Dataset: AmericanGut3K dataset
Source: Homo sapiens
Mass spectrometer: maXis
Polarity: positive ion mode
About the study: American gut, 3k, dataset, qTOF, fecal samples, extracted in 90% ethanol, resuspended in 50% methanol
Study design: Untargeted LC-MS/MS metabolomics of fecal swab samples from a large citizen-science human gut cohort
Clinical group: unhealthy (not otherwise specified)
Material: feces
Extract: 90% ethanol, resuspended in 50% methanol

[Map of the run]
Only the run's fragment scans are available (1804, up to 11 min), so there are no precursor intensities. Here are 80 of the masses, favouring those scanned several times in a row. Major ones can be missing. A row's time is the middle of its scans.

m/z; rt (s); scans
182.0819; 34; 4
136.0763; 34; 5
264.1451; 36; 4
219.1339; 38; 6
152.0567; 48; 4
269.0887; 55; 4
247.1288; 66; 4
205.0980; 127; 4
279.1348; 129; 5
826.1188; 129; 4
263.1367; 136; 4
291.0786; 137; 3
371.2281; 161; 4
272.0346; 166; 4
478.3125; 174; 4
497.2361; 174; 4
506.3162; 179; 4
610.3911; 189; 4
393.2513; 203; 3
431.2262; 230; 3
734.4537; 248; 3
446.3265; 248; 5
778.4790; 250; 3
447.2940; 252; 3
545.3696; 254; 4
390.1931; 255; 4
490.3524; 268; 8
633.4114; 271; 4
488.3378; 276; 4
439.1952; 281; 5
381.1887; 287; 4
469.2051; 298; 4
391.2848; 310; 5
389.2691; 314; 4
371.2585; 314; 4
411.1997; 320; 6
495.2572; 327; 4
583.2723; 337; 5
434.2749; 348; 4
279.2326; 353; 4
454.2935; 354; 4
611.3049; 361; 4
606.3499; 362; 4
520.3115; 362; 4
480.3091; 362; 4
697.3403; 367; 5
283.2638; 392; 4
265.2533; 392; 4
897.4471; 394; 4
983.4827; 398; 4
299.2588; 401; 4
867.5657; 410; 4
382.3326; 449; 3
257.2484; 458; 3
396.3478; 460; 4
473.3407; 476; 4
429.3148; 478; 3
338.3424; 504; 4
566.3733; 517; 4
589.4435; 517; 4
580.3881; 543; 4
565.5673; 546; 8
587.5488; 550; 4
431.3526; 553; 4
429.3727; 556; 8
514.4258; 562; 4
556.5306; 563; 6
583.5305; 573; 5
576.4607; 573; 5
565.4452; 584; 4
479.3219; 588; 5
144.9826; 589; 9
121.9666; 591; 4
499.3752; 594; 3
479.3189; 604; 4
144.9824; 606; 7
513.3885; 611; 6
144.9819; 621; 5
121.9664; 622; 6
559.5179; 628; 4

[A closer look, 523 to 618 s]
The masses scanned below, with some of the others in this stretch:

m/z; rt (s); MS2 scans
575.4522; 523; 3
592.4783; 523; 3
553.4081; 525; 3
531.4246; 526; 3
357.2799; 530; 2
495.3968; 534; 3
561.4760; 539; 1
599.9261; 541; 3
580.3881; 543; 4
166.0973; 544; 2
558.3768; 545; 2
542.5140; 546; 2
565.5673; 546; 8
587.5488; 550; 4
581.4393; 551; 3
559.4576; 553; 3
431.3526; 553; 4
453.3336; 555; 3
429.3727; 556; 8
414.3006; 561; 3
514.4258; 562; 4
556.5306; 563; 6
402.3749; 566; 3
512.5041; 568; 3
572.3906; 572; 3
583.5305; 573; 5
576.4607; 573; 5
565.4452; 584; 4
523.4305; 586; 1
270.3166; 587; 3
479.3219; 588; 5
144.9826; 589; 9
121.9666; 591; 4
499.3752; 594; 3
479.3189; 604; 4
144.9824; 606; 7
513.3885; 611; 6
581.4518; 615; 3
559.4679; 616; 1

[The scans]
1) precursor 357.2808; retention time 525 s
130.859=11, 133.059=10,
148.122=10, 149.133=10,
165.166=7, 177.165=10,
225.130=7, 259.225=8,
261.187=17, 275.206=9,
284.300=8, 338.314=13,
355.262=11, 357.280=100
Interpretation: Composition C24H37O2+; not identified further. This scan alone may not settle the call.

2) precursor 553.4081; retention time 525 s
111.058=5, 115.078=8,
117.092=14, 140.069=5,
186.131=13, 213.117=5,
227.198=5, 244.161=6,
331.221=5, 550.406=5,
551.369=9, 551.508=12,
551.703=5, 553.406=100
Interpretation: Best ion formula, uncertain: C30H58NaO7+. Another ion of the same compound would help confirm this.

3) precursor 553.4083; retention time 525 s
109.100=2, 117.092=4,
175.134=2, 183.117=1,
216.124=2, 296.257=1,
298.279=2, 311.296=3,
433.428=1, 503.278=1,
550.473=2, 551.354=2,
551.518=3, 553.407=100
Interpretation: Composition C30H58NaO7+; not identified further. Another ion of the same compound would help confirm this.

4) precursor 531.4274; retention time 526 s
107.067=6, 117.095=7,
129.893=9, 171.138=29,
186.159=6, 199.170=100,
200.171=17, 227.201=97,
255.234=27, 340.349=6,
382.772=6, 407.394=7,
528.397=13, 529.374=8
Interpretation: Composition C30H59O7+; not identified further. This scan alone may not settle the call. (p = 0.93).
Peaks:
- 171.138 C10H19O2+
- 199.170 C12H23O2+
- 227.201 C14H27O2+
- 255.234 C16H31O2+

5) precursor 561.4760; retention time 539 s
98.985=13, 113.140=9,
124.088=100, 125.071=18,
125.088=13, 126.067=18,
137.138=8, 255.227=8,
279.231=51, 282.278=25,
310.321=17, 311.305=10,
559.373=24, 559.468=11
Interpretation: Not annotated.

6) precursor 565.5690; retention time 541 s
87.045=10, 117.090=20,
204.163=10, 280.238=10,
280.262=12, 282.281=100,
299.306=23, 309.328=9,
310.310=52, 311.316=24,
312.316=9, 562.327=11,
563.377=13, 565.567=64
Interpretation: Tentatively N-[2-(hexadecanoylamino)ethyl]octadecanamide, CCCCCCCCCCCCCCCCCC(=O)NCCNC(=O)CCCCCCCCCCCCCCC or a related isomer (C36H72N2O2, [M+H]+). This scan alone may not settle the call. (p = 0.59).
Peaks:
- 87.045 C4H7O2+
- 117.090 C6H13O2+
- 282.281 C18H36NO+
- 299.306 C18H39N2O+
- 309.328 C20H41N2+
- 310.310 C20H40NO+
- 565.567 C36H73N2O2+ precursor

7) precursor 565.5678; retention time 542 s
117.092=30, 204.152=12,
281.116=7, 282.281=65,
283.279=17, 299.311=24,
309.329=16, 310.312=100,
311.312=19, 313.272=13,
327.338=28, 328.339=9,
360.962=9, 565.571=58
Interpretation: C36H73N2O2+; most likely C36H72N2O2 as [M+H]+. No structure assigned. (p = 0.81). Class: Fatty Acyls.
Peaks:
- 117.092 C6H13O2+
- 204.152 C14H20O+•
- 282.281 C18H36NO+
- 309.329 C20H41N2+
- 310.312 C20H40NO+
- 327.338 C20H43N2O+
- 565.571 C36H73N2O2+ precursor
Ranked candidates for C36H72N2O2 [M+H]+:
- N-[2-(hexadecanoylamino)ethyl]octadecanamide, CCCCCCCCCCCCCCCCCC(=O)NCCNC(=O)CCCCCCCCCCCCCCC 0.27
- N-[4-(hexadecanoylamino)butyl]hexadecanamide, CCCCCCCCCCCCCCCC(=O)NCCCCNC(=O)CCCCCCCCCCCCCCC 0.24
- something else 0.49

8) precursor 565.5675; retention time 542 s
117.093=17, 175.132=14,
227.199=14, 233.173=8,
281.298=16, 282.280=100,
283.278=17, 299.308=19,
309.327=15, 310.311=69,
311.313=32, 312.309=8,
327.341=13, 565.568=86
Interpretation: Best ion formula, uncertain: C36H73N2O2+. This scan alone may not settle the call. (p = 0.79).
Peaks:
- 282.280 C18H36NO+
- 299.308 C18H39N2O+
- 309.327 C20H41N2+
- 310.311 C20H40NO+
- 565.568 C36H73N2O2+ precursor
Ranked candidates for C36H72N2O2 [M+H]+:
- N-[2-(hexadecanoylamino)ethyl]octadecanamide, CCCCCCCCCCCCCCCCCC(=O)NCCNC(=O)CCCCCCCCCCCCCCC 0.20
- N-[4-(hexadecanoylamino)butyl]hexadecanamide, CCCCCCCCCCCCCCCC(=O)NCCCCNC(=O)CCCCCCCCCCCCCCC 0.11
- something else 0.69

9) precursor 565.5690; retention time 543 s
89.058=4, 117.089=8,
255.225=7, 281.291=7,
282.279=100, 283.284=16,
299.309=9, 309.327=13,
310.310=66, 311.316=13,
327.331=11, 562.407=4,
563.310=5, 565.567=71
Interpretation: Best ion formula, uncertain: C36H73N2O2+. (p = 0.61).
Peaks:
- 282.279 C18H36NO+
- 309.327 C20H41N2+
- 310.310 C20H40NO+
- 565.567 C36H73N2O2+ precursor
Ranked candidates for C36H72N2O2 [M+H]+:
- N-[2-(hexadecanoylamino)ethyl]octadecanamide, CCCCCCCCCCCCCCCCCC(=O)NCCNC(=O)CCCCCCCCCCCCCCC 0.21
- N-[4-(hexadecanoylamino)butyl]hexadecanamide, CCCCCCCCCCCCCCCC(=O)NCCCCNC(=O)CCCCCCCCCCCCCCC 0.14
- something else 0.65

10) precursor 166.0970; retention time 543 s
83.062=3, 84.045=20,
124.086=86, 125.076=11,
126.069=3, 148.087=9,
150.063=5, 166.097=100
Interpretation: C8H12N3O+; most likely C8H11N3O as [M+H]+. No structure assigned. (p = 0.90).
Peaks:
- 84.045 C4H6NO+ (loss of C4H6N2)
- 124.086 C6H10N3+ (loss of C2H2O)
- 148.087 C8H10N3+ (loss of H2O)
- 166.097 C8H12N3O+ precursor
Ranked candidates for C8H11N3O [M+H]+:
- CC(=O)Nc1ccc(C)c(N)n1 (in silico) 0.08
- CC(=O)Nc1cc(C)cc(N)n1 (in silico) 0.04
- CC(=O)Nc1nc(N)ccc1C (in silico) 0.03
- something else 0.85

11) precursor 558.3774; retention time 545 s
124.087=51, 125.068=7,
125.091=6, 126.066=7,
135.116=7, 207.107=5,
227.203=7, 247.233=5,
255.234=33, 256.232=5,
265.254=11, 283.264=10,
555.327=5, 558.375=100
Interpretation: Small ions: 126.066 C5H8N3O+.

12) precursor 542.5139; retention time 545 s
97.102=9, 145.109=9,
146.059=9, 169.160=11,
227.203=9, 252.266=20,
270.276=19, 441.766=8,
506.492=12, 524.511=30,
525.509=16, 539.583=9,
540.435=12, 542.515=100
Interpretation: Best ion formula, uncertain: C33H68NO4+.

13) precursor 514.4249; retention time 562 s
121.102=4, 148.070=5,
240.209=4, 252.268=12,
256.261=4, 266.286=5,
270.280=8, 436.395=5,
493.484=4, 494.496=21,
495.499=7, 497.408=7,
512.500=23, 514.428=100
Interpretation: Best ion formula, uncertain: C33H56NO3+. This scan alone may not settle the call.

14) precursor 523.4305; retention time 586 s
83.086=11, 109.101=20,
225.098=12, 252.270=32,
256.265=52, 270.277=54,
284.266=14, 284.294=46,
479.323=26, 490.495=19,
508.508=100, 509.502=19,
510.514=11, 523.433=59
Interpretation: Small ions: 109.101 C8H13+, 83.086 C6H11+.

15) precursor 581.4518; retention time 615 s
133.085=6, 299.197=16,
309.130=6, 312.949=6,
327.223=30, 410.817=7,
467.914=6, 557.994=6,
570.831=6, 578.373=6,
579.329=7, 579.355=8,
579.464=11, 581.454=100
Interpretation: Best ion formula, uncertain: C36H62NaO4+. This scan alone may not settle the call.

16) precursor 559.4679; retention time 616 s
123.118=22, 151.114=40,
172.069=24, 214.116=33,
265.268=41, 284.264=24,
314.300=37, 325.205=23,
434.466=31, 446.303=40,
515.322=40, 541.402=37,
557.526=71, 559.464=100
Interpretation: Best ion formula, uncertain: C34H64NaO4+. Another ion of the same compound would help confirm this.

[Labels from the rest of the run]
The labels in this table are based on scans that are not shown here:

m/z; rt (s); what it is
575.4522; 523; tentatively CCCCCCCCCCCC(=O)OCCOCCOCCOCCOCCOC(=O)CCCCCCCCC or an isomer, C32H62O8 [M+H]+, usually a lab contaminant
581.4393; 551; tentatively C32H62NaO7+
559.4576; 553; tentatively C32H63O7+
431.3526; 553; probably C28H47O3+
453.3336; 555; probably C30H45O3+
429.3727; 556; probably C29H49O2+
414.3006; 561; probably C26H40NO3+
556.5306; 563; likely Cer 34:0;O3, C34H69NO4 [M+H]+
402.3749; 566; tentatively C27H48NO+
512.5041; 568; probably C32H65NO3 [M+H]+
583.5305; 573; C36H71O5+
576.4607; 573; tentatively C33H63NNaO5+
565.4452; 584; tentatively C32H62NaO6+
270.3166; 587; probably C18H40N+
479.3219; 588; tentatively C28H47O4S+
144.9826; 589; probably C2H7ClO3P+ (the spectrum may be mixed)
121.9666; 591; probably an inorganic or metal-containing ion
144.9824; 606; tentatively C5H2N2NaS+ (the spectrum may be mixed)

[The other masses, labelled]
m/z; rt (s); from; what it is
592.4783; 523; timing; probably [M+NH4]+ of the molecule that gives 575.4522 (C32H62O8), usually a lab contaminant
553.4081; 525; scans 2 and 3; tentatively C30H58NaO7+
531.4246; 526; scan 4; probably C30H59O7+
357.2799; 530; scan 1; probably C24H37O2+
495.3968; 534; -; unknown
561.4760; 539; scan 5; unknown
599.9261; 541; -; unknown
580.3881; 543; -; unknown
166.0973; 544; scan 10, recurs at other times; probably C8H11N3O [M+H]+ (perhaps background, or a peak's tail)
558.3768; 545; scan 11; unknown
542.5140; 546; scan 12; tentatively C33H68NO4+
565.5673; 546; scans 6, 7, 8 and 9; tentatively N-[2-(hexadecanoylamino)ethyl]octadecanamide or an isomer, C36H72N2O2 [M+H]+, usually a lab contaminant
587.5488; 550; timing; probably [M+Na]+ of the molecule that gives 565.5673 (tentatively N-[2-(hexadecanoylamino)ethyl]octadecanamide or an isomer), usually a lab contaminant
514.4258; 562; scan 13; tentatively C33H56NO3+
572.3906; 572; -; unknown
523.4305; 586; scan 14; unknown
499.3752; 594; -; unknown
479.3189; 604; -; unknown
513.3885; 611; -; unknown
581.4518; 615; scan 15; tentatively C36H62NaO4+
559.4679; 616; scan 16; tentatively C34H64NaO4+

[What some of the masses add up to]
- At 523 s, 2 masses probably come from one molecule, tentatively CCCCCCCCCCCC(=O)OCCOCCOCCOCCOCCOC(=O)CCCCCCCCC or an isomer (C32H62O8), usually a lab contaminant: 575.4522 [M+H]+ and 592.4783 [M+NH4]+.
- At 546 s, 2 masses probably come from one molecule, tentatively N-[2-(hexadecanoylamino)ethyl]octadecanamide or an isomer (C36H72N2O2), usually a lab contaminant: 565.5673 [M+H]+ and 587.5488 [M+Na]+.